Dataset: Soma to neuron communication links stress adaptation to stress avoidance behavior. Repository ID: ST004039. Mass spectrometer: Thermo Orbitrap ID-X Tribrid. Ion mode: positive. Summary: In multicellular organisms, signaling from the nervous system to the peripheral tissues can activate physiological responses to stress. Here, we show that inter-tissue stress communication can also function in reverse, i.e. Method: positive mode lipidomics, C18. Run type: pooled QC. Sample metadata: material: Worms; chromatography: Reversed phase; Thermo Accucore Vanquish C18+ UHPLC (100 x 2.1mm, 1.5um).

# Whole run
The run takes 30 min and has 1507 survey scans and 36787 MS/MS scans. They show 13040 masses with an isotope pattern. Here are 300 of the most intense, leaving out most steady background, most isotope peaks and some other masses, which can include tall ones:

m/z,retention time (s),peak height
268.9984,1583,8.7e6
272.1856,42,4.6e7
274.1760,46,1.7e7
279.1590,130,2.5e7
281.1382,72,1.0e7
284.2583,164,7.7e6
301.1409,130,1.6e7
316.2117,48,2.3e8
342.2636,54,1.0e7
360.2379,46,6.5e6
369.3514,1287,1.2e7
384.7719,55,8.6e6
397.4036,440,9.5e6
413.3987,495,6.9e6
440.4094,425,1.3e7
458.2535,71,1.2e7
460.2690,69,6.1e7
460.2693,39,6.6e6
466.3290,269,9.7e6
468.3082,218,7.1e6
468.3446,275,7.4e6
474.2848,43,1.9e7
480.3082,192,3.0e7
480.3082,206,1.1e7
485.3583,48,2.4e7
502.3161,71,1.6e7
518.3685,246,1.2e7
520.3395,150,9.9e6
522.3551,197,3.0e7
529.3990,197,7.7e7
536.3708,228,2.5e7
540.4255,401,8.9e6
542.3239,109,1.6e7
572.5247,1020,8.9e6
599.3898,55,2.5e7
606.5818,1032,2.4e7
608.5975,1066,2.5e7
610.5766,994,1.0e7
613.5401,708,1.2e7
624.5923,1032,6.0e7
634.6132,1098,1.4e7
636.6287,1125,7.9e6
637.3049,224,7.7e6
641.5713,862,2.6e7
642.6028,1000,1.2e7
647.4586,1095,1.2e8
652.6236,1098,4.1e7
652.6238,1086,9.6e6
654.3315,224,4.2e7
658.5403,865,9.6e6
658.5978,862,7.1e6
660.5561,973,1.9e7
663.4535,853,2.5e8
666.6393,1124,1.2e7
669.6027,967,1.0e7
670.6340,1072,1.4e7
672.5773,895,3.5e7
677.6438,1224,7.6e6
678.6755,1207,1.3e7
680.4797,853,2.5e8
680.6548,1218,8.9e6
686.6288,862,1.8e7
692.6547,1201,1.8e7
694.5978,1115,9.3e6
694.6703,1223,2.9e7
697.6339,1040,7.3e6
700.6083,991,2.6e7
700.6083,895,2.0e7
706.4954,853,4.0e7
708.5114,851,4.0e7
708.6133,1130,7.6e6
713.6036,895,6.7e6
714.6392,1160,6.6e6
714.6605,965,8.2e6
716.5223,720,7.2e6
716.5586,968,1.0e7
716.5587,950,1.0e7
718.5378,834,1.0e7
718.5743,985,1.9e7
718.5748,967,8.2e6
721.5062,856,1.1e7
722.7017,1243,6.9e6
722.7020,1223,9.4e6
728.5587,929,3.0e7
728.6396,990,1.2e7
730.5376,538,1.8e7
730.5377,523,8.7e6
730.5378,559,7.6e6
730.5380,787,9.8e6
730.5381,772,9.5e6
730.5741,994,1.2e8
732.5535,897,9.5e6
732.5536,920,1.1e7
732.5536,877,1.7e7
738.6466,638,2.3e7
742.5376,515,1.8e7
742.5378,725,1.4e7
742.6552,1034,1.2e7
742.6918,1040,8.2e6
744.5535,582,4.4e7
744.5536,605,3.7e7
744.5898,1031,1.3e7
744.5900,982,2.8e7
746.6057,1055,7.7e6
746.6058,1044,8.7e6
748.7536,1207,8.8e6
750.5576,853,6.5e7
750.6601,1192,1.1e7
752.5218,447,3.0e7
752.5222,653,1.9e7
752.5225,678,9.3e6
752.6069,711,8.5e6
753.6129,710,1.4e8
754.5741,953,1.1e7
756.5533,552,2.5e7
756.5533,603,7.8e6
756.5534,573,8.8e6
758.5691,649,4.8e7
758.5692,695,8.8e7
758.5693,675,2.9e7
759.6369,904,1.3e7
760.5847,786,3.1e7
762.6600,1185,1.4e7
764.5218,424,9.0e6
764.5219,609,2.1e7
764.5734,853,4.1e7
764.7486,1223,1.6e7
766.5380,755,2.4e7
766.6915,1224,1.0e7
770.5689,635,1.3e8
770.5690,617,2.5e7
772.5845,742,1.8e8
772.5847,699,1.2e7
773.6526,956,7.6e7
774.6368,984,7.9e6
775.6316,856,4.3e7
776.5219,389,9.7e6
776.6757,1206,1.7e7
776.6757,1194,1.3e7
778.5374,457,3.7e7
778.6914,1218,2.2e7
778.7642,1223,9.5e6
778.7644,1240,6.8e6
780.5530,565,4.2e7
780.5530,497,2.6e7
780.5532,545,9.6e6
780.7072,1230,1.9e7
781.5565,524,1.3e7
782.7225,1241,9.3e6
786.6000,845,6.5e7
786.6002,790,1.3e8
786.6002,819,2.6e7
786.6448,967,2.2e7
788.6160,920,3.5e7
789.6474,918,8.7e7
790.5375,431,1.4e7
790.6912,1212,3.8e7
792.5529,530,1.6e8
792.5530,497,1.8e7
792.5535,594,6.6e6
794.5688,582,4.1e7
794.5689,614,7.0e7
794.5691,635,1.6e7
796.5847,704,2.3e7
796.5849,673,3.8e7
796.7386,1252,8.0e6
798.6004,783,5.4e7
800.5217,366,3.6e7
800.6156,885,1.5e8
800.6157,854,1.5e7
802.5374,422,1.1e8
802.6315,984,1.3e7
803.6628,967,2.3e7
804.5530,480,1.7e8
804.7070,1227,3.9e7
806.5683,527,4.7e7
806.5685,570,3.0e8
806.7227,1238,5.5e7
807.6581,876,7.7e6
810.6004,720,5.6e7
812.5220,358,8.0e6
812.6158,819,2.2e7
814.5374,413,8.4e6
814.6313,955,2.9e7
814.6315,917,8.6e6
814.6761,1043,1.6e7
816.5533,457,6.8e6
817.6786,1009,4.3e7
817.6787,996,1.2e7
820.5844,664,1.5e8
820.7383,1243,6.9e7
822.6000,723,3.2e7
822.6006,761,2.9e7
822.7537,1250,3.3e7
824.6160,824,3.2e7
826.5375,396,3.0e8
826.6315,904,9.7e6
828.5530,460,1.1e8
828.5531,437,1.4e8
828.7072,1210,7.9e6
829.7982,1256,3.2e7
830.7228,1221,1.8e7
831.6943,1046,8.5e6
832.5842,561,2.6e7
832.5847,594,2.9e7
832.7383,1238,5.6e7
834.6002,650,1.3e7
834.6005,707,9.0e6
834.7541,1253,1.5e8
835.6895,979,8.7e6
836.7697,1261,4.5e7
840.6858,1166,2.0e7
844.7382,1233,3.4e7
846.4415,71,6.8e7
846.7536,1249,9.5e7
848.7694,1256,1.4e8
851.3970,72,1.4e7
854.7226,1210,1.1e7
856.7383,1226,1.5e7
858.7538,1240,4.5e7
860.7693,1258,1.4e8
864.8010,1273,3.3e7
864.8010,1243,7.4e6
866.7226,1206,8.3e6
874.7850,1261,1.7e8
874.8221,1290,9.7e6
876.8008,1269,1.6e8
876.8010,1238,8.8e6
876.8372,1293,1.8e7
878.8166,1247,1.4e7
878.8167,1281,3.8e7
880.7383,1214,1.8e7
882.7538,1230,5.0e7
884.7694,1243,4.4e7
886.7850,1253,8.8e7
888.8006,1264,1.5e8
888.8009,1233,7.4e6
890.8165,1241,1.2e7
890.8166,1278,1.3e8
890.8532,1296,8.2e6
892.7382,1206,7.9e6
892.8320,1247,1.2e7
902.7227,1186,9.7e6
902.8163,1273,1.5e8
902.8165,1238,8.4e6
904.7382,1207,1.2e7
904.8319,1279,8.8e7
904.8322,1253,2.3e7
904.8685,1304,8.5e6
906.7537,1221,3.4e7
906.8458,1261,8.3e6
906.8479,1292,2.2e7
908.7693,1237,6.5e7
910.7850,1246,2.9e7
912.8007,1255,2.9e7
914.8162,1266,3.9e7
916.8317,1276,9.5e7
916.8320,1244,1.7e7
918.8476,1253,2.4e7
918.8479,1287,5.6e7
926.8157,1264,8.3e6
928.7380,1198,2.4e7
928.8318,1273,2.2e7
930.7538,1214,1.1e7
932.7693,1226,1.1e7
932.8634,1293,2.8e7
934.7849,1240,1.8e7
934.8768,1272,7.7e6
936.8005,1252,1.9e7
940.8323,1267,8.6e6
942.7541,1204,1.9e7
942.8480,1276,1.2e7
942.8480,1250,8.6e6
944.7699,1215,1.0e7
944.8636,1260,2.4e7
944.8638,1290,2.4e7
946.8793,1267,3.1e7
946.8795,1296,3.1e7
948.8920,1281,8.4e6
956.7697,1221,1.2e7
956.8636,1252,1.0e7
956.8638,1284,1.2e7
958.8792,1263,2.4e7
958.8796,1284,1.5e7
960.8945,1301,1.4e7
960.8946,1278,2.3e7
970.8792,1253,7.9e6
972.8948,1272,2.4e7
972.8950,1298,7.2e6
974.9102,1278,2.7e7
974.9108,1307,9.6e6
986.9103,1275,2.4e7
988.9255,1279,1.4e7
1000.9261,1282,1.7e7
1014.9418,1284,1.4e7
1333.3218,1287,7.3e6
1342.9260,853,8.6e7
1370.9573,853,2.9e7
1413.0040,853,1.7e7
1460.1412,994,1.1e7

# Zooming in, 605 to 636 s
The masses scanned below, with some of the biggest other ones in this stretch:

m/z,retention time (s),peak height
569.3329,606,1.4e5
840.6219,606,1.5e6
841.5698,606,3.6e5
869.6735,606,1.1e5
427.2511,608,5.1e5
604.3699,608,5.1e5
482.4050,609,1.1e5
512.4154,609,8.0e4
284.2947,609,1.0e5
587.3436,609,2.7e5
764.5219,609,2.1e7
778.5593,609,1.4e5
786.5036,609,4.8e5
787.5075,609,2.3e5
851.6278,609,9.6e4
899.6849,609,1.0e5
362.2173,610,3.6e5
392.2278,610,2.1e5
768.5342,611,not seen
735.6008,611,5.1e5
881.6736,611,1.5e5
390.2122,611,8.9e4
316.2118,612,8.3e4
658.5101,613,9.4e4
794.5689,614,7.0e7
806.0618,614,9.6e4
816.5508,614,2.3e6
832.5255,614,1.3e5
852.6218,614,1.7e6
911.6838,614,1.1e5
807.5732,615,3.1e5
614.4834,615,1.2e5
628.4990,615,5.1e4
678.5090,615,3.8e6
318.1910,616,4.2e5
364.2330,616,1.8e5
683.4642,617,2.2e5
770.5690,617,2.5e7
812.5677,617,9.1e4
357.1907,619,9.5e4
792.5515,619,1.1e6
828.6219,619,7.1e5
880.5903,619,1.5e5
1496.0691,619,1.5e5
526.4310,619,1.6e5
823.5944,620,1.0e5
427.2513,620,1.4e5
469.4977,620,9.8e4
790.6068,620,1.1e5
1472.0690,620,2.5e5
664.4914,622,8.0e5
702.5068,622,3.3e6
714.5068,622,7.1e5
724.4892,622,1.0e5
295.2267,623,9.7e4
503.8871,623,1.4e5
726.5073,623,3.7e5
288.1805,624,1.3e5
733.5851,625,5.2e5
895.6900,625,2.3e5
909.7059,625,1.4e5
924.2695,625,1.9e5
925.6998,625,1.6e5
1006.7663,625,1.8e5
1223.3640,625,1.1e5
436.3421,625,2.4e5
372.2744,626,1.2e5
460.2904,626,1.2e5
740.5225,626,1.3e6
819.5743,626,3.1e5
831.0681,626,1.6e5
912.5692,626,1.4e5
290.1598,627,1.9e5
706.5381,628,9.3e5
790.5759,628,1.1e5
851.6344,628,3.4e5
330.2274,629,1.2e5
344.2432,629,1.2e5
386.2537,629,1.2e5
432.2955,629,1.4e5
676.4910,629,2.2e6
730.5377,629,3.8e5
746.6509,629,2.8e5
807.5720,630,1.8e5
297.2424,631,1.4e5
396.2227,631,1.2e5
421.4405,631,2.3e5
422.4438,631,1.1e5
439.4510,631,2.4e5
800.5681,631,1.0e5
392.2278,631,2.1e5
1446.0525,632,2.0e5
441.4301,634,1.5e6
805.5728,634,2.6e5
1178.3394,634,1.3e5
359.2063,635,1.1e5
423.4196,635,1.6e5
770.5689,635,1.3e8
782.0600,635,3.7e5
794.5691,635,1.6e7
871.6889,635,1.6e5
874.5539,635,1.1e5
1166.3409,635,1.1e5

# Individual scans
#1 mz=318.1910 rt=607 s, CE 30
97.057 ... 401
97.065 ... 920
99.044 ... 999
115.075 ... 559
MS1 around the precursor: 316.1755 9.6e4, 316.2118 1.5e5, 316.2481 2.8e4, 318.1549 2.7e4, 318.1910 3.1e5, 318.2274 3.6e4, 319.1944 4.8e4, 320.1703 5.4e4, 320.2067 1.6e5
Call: Tentative composition C15H28NO6+. Confidence 0.90.
Annotated peaks:
  m/z 97.065 C6H9O+
  m/z 99.044 C5H7O2+
  m/z 115.075 C6H11O2+

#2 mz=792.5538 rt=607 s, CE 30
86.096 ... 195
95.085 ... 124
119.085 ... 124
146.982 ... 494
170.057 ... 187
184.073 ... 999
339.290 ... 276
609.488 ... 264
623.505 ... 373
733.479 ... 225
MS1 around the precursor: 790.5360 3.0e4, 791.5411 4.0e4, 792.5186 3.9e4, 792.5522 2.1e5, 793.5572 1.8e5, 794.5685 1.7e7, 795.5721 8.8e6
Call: Ion C45H79NO8P+, likely [M+H]+ of C45H78NO8P; structure open. Confidence 0.95. Likely class: Glycerophospholipids.
Annotated peaks:
  m/z 86.096 C5H12N+
  m/z 95.085 C7H11+
  m/z 119.085 C9H11+
  m/z 170.057 C4H13NO4P+
  m/z 184.073 C5H15NO4P+
  m/z 339.290 C21H39O3+
  m/z 609.488 C40H65O4+
  m/z 623.505 C44H65NO+•
  m/z 733.479 C42H70O8P+
Possible structures for C45H78NO8P [M+H]+ (probability):
  PE-NMe2(18:2(9Z,12Z)/20:4(5Z,8Z,11Z,14Z)), CCCCCC=CCC=CCC=CCC=CCCCC(=O)OC(COC(=O)CCCCCCCC=CCC=CCCCCC)COP(=O)(O)OCCN(C)C, p=0.25
  PE-NMe2(20:4(5Z,8Z,11Z,14Z)/18:2(9Z,12Z)), CCCCCC=CCC=CCC=CCC=CCCCC(=O)OCC(COP(=O)(O)OCCN(C)C)OC(=O)CCCCCCCC=CCC=CCCCCC, p=0.23
  not listed, p=0.52

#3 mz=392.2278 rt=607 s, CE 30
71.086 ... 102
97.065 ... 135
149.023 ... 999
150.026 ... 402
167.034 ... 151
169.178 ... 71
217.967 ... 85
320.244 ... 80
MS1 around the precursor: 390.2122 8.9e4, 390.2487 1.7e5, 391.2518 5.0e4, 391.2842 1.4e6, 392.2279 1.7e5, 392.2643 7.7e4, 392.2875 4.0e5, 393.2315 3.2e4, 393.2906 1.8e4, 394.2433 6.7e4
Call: Tentatively CCC=CCC1C(CC(=O)O)CCC1OC1OC(CO)C(O)C(O)C1O or a related isomer (C18H30O8, [M+NH4]+). The call may need more than this one scan. Confidence 0.51. The spectrum may be mixed.
Annotated peaks:
  m/z 71.086 C5H11+
  m/z 97.065 C6H9O+
  m/z 149.023 C8H5O3+
  m/z 167.034 C8H7O4+
Possible structures for C18H30O8 [M+NH4]+ (probability):
  CCC=CCC1C(CC(=O)O)CCC1OC1OC(CO)C(O)C(O)C1O, p=0.27
  CCC=CCC1CCC(OC2OC(CO)C(O)C(O)C2O)C1CC(=O)O, p=0.04
  not listed, p=0.69

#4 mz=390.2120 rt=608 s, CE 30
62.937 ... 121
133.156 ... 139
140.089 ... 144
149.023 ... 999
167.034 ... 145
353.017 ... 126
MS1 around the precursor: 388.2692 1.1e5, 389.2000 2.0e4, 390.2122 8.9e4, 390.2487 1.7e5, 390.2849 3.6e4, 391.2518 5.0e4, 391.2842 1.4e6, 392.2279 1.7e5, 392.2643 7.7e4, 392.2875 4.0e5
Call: Tentative composition C18H32NO8+. A better scan would help confirm this. Confidence 0.71. The spectrum may be mixed.
Annotated peaks:
  m/z 149.023 C8H5O3+
  m/z 167.034 C8H7O4+

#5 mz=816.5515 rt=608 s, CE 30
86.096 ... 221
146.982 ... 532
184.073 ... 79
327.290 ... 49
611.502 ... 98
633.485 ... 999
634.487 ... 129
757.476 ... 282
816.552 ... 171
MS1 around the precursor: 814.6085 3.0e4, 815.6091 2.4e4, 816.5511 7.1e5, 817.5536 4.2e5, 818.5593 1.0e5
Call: Ion C45H80NNaO8P+, likely [M+Na]+ of C45H80NO8P; structure open. Confidence 0.87. Likely class: Glycerophospholipids.
Annotated peaks:
  m/z 86.096 C5H12N+
  m/z 146.982 C2H5NaO4P+
  m/z 611.502 C40H67O4+
  m/z 757.476 C42H71NaO8P+
  m/z 816.552 C45H80NNaO8P+ precursor

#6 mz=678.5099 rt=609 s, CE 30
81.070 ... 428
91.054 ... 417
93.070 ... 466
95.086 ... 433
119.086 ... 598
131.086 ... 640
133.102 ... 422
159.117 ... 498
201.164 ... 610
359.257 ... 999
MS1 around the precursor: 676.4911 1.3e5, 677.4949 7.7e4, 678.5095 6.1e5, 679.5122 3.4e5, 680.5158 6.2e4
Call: Tentative composition C43H68NO5+.
Annotated peaks:
  m/z 81.070 C6H9+
  m/z 91.054 C7H7+
  m/z 93.070 C7H9+
  m/z 95.086 C7H11+
  m/z 119.086 C9H11+
  m/z 131.086 C10H11+
  m/z 133.102 C10H13+
  m/z 159.117 C12H15+
  m/z 201.164 C15H21+
  m/z 359.257 C23H35O3+

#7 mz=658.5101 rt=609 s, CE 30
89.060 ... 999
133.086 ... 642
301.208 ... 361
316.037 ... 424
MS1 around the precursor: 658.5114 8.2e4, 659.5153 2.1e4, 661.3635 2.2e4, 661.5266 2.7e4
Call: Ion C33H72NO11+, likely [M+NH4]+ of C33H68O11; structure open. Confidence 0.72.
Annotated peaks:
  m/z 89.060 C4H9O2+
  m/z 133.086 C6H13O3+
Possible structures for C33H68O11 [M+NH4]+ (probability):
  C13-Alcohol-10-ethoxylate, CCCCCCCCCCCCCOCCOCCOCCOCCOCCOCCOCCOCCOCCOCCO, p=0.18
  CCCCCCCOCCOCCOCCOCCOCCOCCOCCOCCOCCOCCOCCCCCC, p=0.03
  not listed, p=0.79

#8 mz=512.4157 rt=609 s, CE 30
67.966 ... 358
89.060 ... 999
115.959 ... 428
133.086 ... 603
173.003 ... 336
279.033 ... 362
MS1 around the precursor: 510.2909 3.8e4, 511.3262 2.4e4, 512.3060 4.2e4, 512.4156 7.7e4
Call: Tentative composition C26H58NO8+. Confidence 0.69.
Annotated peaks:
  m/z 89.060 C4H9O2+
  m/z 133.086 C6H13O3+
Possible structures for C26H54O8 [M+NH4]+ (probability):
  Dodecylheptaglycol, CCCCCCCCCCCCOCCOCCOCCOCCOCCOCCOCCO, p=0.39
  CCCCCCOCCOCCOCCOCCOCCOCCOCCOCCCCCC, p=0.05
  CCCCCCCOCCOCCOCCOCCOCCOCCOCCOCCCCC, p=0.04
  not listed, p=0.52

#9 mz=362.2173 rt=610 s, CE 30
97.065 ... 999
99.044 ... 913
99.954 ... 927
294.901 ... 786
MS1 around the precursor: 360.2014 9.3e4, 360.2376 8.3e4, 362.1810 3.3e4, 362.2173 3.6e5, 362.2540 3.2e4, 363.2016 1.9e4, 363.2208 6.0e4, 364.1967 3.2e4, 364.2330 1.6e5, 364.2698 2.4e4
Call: Tentative composition C17H32NO7+. Confidence 0.64.
Annotated peaks:
  m/z 97.065 C6H9O+
  m/z 99.044 C5H7O2+
Possible structures for C17H28O7 [M+NH4]+ (probability):
  [6-oxo-6-(2-prop-2-enoyloxyethoxy)hexyl] 6-hydroxyhexanoate, C=CC(=O)OCCOC(=O)CCCCCOC(=O)CCCCCO, p=0.34
  not listed, p=0.66

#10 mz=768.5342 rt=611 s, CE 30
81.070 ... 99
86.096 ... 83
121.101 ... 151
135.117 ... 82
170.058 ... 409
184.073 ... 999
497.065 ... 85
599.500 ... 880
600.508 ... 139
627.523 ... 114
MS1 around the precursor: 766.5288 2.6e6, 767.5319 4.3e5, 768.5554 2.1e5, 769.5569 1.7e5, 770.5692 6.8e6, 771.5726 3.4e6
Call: Low-mass fragments fit 135.117 C10H15+, 121.101 C9H13+, 86.096 C5H12N+, 81.070 C6H9+.

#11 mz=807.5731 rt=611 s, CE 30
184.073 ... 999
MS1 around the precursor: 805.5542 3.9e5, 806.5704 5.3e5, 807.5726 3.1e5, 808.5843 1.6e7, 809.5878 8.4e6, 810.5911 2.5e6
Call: Probably PC 38:6, C46H80NO8P, as [M+H]+. The selected precursor is its M+1 isotope peak. Confidence 0.85.

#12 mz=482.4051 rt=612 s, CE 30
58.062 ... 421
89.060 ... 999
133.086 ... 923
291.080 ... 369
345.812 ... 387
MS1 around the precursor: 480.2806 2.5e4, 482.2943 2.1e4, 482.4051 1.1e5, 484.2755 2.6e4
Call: Ion C25H56NO7+, likely [M+NH4]+ of C25H52O7; structure open. Confidence 0.89. Likely class: Organooxygen compounds. A better scan would help confirm this.
Possible structures for C25H52O7 [M+NH4]+ (probability):
  CCCCCCCCCCCCCOCCOCCOCCOCCOCCOCCO, p=0.34
  not listed, p=0.66

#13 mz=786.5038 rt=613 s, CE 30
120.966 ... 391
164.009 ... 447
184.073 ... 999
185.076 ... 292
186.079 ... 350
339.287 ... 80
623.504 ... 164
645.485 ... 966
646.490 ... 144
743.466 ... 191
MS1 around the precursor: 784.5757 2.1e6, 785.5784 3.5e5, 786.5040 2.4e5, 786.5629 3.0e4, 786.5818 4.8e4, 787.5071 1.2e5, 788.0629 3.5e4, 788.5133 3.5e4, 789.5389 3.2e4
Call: Tentative composition C43H74NNaO8P+. Confidence 0.66.
Annotated peaks:
  m/z 164.009 C2H8NNaO4P+
  m/z 623.504 C41H67O4+

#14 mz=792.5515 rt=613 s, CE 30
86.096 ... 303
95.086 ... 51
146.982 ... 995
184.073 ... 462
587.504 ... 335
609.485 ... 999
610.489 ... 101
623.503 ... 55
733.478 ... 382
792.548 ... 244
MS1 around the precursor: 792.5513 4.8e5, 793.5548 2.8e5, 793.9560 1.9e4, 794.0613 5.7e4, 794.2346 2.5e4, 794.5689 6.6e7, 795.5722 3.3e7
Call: Tentative composition C43H80NNaO8P+. Confidence 0.57.
Annotated peaks:
  m/z 86.096 C5H12N+
  m/z 95.086 C7H11+
  m/z 146.982 C2H5NaO4P+
  m/z 587.504 C41H65NO+•
  m/z 623.503 C41H67O4+
  m/z 733.478 C40H71NaO8P+
  m/z 792.548 C43H80NNaO8P+ precursor

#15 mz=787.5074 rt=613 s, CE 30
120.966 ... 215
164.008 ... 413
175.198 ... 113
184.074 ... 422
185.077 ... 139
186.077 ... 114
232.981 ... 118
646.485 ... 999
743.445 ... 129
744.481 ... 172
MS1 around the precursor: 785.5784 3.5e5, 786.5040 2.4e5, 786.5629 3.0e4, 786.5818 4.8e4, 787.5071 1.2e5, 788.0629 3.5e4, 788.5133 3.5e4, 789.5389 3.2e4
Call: Composition C43H74NNaO8P+; not identified further. The selected precursor is its M+1 isotope peak. Confidence 0.96.

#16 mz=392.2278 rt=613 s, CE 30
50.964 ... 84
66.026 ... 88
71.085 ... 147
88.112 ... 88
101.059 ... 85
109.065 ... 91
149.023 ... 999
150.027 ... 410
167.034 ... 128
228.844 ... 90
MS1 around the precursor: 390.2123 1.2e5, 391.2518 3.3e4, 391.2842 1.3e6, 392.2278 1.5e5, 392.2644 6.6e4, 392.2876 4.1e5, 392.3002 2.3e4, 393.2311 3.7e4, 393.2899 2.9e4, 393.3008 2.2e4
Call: Tentatively CCC=CCC1C(CC(=O)O)CCC1OC1OC(CO)C(O)C(O)C1O or a related isomer (C18H30O8, [M+NH4]+). The call may need more than this one scan. Confidence 0.51. The spectrum may be mixed.
Annotated peaks:
  m/z 71.085 C5H11+
  m/z 101.059 C5H9O2+
  m/z 109.065 C7H9O+
  m/z 149.023 C8H5O3+
  m/z 167.034 C8H7O4+
Possible structures for C18H30O8 [M+NH4]+ (probability):
  CCC=CCC1C(CC(=O)O)CCC1OC1OC(CO)C(O)C(O)C1O, p=0.27
  CCC=CCC1CCC(OC2OC(CO)C(O)C(O)C2O)C1CC(=O)O, p=0.04
  not listed, p=0.69

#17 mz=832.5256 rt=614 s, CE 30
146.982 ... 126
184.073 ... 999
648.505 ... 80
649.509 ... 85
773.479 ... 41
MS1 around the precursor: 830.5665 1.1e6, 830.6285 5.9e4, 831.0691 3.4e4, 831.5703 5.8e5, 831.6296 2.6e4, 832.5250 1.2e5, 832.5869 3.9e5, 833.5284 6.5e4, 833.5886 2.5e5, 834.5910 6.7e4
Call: Elutes with scan 5, and together they fit one molecule, C45H80NO8P, as [M+Na]+ there and [M+K]+ here. So this ion is probably C45H80KNO8P+.

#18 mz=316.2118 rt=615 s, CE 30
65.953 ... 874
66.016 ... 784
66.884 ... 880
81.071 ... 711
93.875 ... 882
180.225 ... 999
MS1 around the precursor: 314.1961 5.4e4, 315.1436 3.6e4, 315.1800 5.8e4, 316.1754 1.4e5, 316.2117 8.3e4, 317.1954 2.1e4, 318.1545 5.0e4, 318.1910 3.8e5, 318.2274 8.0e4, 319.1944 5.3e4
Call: Tentative composition C16H30NO5+. A better scan would help confirm this. Some main peaks are unassigned, so the spectrum may be mixed. The spectrum may be mixed.

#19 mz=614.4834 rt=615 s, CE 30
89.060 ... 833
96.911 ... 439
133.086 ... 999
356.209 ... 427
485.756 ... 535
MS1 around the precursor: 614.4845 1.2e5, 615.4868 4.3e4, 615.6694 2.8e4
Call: Ion C31H68NO10+, likely [M+NH4]+ of C31H64O10; structure open. Confidence 0.72.
Annotated peaks:
  m/z 89.060 C4H9O2+
  m/z 133.086 C6H13O3+
Possible structures for C31H64O10 [M+NH4]+ (probability):
  CCCCCCCCCCCCCOCCOCCOCCOCCOCCOCCOCCOCCOCCO, p=0.18
  not listed, p=0.82

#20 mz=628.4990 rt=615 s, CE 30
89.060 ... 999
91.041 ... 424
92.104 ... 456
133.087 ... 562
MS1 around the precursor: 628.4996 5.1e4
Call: Tentative composition C32H70NO10+. Confidence 0.72.
Annotated peaks:
  m/z 89.060 C4H9O2+

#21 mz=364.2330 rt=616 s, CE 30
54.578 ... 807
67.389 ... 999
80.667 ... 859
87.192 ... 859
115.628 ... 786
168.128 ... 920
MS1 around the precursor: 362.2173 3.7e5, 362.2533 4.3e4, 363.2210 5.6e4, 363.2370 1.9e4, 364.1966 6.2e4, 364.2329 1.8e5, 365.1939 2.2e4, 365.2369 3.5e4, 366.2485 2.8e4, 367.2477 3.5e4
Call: Tentative composition C17H34NO7+. This ion alone may not settle the call. Some main peaks are unassigned, so the spectrum may be mixed.

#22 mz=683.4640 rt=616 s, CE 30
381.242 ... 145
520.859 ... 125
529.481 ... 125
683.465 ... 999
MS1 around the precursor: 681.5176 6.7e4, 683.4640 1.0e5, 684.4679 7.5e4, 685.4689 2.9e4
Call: Composition C43H64NaO5+; not identified further. This ion alone may not settle the call.

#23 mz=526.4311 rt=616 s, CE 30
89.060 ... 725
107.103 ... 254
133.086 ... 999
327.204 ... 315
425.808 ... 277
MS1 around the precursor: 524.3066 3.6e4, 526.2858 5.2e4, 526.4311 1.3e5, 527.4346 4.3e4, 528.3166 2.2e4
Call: Tentative composition C27H60NO8+. Confidence 0.56.

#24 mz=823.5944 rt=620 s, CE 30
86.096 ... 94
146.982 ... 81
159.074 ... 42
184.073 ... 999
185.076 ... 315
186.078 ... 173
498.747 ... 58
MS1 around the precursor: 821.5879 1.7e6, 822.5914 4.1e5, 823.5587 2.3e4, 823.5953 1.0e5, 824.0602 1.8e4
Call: Probably PC 38:6, C46H80NO8P, as [M+NH4]+. Confidence 0.83.
Annotated peaks:
  m/z 86.096 C5H12N+
  m/z 184.073 C5H15NO4P+

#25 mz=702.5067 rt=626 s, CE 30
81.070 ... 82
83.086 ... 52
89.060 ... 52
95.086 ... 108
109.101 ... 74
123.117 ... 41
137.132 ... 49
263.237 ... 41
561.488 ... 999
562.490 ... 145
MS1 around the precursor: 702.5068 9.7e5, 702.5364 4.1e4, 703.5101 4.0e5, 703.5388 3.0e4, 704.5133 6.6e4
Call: Level 3: PE 33:2 | C38H72NO8P | [M+H]+.
Annotated peaks:
  m/z 81.070 C6H9+
  m/z 83.086 C6H11+
  m/z 95.086 C7H11+
  m/z 109.101 C8H13+
  m/z 123.117 C9H15+
  m/z 137.132 C10H17+
  m/z 263.237 C18H31O+
  m/z 561.488 C36H65O4+

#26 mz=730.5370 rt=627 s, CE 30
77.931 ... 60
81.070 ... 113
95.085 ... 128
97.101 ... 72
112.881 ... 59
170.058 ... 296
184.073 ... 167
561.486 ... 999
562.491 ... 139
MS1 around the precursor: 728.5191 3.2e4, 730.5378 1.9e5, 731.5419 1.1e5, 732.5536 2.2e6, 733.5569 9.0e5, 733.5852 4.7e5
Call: Ion C40H77NO8P+, likely [M+H]+ of C40H76NO8P; structure open. Confidence 0.99. Likely class: Glycerophospholipids.
Annotated peaks:
  m/z 81.070 C6H9+
  m/z 95.085 C7H11+
  m/z 97.101 C7H13+
  m/z 170.058 C4H13NO4P+
  m/z 184.073 C5H15NO4P+
  m/z 561.486 C36H65O4+
Possible structures for C40H76NO8P [M+H]+ (probability):
  PE-NMe2(18:2(9Z,12Z)/15:0), CCCCCC=CCC=CCCCCCCCC(=O)OCC(COP(=O)(O)OCCN(C)C)OC(=O)CCCCCCCCCCCCCC, p=0.29
  PE-NMe2(15:0/18:2(9Z,12Z)), CCCCCC=CCC=CCCCCCCCC(=O)OC(COC(=O)CCCCCCCCCCCCCC)COP(=O)(O)OCCN(C)C, p=0.27
  not listed, p=0.44

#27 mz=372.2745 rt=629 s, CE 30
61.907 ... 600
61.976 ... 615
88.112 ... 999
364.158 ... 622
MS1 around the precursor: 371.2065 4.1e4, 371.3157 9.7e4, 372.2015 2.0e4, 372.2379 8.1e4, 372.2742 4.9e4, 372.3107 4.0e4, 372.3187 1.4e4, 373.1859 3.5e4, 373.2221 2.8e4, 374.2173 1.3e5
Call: Tentative composition C20H38NO5+. A better scan would help confirm this. Some main peaks are unassigned, so the spectrum may be mixed. The spectrum may be mixed.

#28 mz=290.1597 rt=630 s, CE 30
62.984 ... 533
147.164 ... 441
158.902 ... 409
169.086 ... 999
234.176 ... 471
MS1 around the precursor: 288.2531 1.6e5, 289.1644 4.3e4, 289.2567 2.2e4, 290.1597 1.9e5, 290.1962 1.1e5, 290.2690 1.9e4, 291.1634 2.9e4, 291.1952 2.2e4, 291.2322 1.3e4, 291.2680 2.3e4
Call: Tentative composition C13H24NO6+. A better scan would help confirm this. Some main peaks are unassigned, so the spectrum may be mixed.

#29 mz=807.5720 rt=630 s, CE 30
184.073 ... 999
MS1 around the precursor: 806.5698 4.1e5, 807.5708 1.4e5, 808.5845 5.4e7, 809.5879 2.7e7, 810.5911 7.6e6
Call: Probably PC 38:6, C46H80NO8P, as [M+H]+. The selected precursor is its M+1 isotope peak. Confidence 0.88.

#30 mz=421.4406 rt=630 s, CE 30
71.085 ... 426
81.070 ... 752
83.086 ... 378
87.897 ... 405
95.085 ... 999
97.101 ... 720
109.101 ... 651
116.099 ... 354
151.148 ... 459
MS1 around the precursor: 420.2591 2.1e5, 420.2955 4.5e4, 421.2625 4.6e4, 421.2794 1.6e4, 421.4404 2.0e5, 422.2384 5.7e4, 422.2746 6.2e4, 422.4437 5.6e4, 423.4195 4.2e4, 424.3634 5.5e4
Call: Composition C29H57O+; not identified further. Confidence 0.91.
Annotated peaks:
  m/z 71.085 C5H11+
  m/z 81.070 C6H9+
  m/z 83.086 C6H11+
  m/z 95.085 C7H11+
  m/z 97.101 C7H13+
  m/z 109.101 C8H13+
  m/z 151.148 C11H19+
Possible structures for C29H56O [M+H]+ (probability):
  nonacosa-20,23-dien-11-ol, CCCCCC=CCC=CCCCCCCCCC(O)CCCCCCCCCC, p=0.20
  nonacosa-20,23-dien-10-ol, CCCCCC=CCC=CCCCCCCCCCC(O)CCCCCCCCC, p=0.15
  cyclononacosanone, O=C1CCCCCCCCCCCCCCCCCCCCCCCCCCCC1, p=0.04
  not listed, p=0.61

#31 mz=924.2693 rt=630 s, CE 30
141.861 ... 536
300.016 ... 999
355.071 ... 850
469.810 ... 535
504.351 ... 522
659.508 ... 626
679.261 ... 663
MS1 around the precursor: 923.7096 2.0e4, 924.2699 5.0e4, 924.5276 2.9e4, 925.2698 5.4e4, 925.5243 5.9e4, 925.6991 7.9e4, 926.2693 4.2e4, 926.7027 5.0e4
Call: Likely siloxane background ion. A better scan would help confirm this. Confidence 0.93.

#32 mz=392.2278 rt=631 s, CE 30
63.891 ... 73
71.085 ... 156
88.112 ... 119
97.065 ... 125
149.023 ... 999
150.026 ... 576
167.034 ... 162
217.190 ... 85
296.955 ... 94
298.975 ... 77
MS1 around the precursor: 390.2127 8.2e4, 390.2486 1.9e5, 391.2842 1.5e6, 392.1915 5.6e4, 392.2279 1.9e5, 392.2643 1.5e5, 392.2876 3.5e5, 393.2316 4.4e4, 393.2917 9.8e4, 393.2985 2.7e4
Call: Tentatively CCC=CCC1C(CC(=O)O)CCC1OC1OC(CO)C(O)C(O)C1O or a related isomer (C18H30O8, [M+NH4]+). The call may need more than this one scan. Confidence 0.51. The spectrum may be mixed.
Annotated peaks:
  m/z 71.085 C5H11+
  m/z 97.065 C6H9O+
  m/z 149.023 C8H5O3+
  m/z 167.034 C8H7O4+
Possible structures for C18H30O8 [M+NH4]+ (probability):
  CCC=CCC1C(CC(=O)O)CCC1OC1OC(CO)C(O)C(O)C1O, p=0.27
  CCC=CCC1CCC(OC2OC(CO)C(O)C(O)C2O)C1CC(=O)O, p=0.04
  not listed, p=0.69

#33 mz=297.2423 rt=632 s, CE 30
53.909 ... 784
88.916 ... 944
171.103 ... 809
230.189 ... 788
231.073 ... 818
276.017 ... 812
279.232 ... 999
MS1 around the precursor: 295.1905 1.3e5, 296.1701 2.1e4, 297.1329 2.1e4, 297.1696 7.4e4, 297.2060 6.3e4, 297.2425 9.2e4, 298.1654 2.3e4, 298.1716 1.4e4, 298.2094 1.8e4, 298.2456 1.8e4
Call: Ion C18H33O3+, likely [M+H]+ of C18H32O3; structure open. Some main peaks are unassigned, so the spectrum may be mixed. The spectrum may be mixed.

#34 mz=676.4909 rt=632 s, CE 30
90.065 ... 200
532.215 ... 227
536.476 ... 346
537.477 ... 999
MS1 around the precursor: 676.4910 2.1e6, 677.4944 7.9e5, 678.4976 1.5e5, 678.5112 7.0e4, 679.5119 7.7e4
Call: Tentative composition C36H71NO8P+. A better scan would help confirm this.

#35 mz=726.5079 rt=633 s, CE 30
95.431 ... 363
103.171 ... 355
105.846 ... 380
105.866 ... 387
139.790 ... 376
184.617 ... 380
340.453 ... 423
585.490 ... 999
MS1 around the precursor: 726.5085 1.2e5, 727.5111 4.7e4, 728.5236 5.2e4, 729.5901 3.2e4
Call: Tentative composition C40H73NO8P+. A better scan would help confirm this. Some main peaks are unassigned, so the spectrum may be mixed.

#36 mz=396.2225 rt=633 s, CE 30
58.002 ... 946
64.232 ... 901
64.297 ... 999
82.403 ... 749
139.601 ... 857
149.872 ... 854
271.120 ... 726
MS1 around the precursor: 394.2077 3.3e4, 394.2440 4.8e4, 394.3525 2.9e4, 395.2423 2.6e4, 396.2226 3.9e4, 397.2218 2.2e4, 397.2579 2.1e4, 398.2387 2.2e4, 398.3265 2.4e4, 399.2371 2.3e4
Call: Tentative composition C17H34NO9+. This ion alone may not settle the call. Some main peaks are unassigned, so the spectrum may be mixed.

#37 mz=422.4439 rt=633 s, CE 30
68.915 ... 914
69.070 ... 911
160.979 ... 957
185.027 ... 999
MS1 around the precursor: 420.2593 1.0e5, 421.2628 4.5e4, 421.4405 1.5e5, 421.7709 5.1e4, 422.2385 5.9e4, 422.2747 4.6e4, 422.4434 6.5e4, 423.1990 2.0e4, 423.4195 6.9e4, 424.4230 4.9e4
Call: Tentative composition C29H57O+. The selected precursor is its M+1 isotope peak. The spectrum may be mixed.

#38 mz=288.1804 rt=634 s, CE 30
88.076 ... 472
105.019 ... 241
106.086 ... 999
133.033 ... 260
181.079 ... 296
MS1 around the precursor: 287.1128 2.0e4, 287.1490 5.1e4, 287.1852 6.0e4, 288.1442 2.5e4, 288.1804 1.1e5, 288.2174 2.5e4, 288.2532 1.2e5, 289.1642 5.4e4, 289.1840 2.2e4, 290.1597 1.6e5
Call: Tentative composition C14H26NO5+. Confidence 0.74. The spectrum may be mixed.
Annotated peaks:
  m/z 88.076 C4H10NO+
  m/z 105.019 C3H5O4+
  m/z 106.086 C4H12NO2+

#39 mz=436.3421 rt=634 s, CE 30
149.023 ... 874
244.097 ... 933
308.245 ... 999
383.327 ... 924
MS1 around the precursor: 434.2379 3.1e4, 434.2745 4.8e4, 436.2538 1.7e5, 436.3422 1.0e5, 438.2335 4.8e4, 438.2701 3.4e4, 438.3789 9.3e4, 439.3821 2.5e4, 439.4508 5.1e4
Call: Composition C26H46NO4+; not identified further. A better scan would help confirm this. Some main peaks are unassigned, so the spectrum may be mixed. The spectrum may be mixed.

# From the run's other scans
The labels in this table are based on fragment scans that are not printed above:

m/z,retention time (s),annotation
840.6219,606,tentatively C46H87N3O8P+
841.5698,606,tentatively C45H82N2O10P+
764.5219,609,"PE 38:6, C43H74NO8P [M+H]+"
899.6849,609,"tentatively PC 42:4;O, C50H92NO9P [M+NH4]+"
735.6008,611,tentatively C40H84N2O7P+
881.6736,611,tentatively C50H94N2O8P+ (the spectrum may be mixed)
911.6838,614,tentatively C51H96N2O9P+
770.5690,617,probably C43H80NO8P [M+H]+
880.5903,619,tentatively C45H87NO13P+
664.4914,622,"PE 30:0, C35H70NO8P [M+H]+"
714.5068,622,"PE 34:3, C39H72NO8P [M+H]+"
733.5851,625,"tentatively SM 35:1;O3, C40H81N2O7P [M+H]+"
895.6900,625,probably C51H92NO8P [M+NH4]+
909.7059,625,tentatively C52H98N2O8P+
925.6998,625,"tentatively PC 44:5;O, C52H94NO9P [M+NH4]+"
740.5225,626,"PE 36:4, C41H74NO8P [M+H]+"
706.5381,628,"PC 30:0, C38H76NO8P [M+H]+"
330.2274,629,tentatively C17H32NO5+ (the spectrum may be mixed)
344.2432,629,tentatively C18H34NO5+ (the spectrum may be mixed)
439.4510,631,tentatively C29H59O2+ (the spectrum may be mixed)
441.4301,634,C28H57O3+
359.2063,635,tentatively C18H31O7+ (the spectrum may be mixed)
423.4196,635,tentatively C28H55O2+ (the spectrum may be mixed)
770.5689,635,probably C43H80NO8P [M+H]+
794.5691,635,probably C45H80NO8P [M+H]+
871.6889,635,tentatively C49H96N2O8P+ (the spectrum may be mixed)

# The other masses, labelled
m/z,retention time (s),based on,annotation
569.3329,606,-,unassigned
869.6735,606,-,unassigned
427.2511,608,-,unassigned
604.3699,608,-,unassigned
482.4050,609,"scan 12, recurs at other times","probably C25H52O7 [M+NH4]+ (perhaps background, or a peak's tail)"
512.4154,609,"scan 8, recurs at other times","tentatively C26H58NO8+ (perhaps background, or a peak's tail)"
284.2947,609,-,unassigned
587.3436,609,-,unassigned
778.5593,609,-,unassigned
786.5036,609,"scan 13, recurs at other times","tentatively C43H74NNaO8P+ (perhaps background, or a peak's tail)"
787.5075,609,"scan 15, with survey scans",probably an isotope peak of 786.5036
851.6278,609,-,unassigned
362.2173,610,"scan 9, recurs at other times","tentatively C17H32NO7+ (perhaps background, or a peak's tail)"
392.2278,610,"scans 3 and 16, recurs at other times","tentatively CCC=CCC1C(CC(=O)O)CCC1OC1OC(CO)C(O)C(O)C1O or an isomer, C18H30O8 [M+NH4]+ (the spectrum may be mixed) (perhaps background, or a peak's tail)"
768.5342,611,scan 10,unassigned
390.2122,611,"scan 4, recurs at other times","tentatively C18H32NO8+ (the spectrum may be mixed) (perhaps background, or a peak's tail)"
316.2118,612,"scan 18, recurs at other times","tentatively C16H30NO5+ (the spectrum may be mixed) (perhaps background, or a peak's tail)"
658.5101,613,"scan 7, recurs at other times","probably C33H68O11 [M+NH4]+ (perhaps background, or a peak's tail)"
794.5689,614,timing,probably [M+H]+ of the molecule that gives 816.5508 (C45H80NO8P)
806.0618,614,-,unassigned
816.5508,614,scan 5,probably C45H80NO8P [M+Na]+
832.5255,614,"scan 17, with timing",probably [M+K]+ of the molecule that gives 816.5508 (C45H80NO8P)
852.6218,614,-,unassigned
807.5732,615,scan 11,perhaps an isotope peak of C46H81NO8P+
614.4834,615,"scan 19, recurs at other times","probably C31H64O10 [M+NH4]+ (perhaps background, or a peak's tail)"
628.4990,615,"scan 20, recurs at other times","tentatively C32H70NO10+ (perhaps background, or a peak's tail)"
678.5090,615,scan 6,tentatively C43H68NO5+
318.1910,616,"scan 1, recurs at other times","tentatively C15H28NO6+ (perhaps background, or a peak's tail)"
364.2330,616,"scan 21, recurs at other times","tentatively C17H34NO7+ (the spectrum may be mixed) (perhaps background, or a peak's tail)"
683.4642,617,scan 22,probably C43H64NaO5+
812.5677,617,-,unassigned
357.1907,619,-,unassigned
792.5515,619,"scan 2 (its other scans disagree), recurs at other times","probably C45H78NO8P [M+H]+ (perhaps background, or a peak's tail)"
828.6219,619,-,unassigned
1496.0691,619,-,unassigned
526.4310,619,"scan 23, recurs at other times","tentatively C27H60NO8+ (perhaps background, or a peak's tail)"
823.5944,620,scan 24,"likely PC 38:6, C46H80NO8P [M+NH4]+"
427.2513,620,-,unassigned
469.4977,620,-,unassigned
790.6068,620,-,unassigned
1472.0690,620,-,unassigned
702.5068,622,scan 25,"PE 33:2, C38H72NO8P [M+H]+"
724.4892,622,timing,probably [M+Na]+ of the molecule that gives 702.5068 (PE 33:2)
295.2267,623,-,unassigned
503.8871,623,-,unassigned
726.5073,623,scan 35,tentatively C40H73NO8P+ (the spectrum may be mixed)
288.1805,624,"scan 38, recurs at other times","tentatively C14H26NO5+ (the spectrum may be mixed) (perhaps background, or a peak's tail)"
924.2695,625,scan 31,probably a siloxane background ion
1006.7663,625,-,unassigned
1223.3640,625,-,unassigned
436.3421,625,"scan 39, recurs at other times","probably C26H46NO4+ (the spectrum may be mixed) (perhaps background, or a peak's tail)"
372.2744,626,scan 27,tentatively C20H38NO5+ (the spectrum may be mixed)
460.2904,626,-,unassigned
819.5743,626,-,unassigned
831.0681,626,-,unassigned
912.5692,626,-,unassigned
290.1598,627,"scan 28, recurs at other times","tentatively C13H24NO6+ (the spectrum may be mixed) (perhaps background, or a peak's tail)"
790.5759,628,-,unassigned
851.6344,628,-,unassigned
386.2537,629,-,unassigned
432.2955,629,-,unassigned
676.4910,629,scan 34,tentatively C36H71NO8P+
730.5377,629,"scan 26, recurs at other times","probably C40H76NO8P [M+H]+ (perhaps background, or a peak's tail)"
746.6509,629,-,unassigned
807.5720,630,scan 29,perhaps an isotope peak of C46H81NO8P+
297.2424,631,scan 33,probably C18H32O3 [M+H]+ (the spectrum may be mixed)
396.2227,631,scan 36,tentatively C17H34NO9+ (the spectrum may be mixed)
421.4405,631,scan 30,C29H57O+
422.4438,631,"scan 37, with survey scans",probably an isotope peak of 421.4405
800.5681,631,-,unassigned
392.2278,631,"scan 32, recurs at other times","tentatively CCC=CCC1C(CC(=O)O)CCC1OC1OC(CO)C(O)C(O)C1O or an isomer, C18H30O8 [M+NH4]+ (the spectrum may be mixed) (perhaps background, or a peak's tail)"
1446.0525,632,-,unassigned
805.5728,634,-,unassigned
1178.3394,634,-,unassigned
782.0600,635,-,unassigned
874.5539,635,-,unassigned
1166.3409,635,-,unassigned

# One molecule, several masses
- At 614 s, 3 masses probably come from one molecule, C45H80NO8P: 816.5508 [M+Na]+, 794.5689 [M+H]+ and 832.5255 [M+K]+.
- At 622 s, 2 masses probably come from one molecule, PE 33:2 (C38H72NO8P): 702.5068 [M+H]+ and 724.4892 [M+Na]+.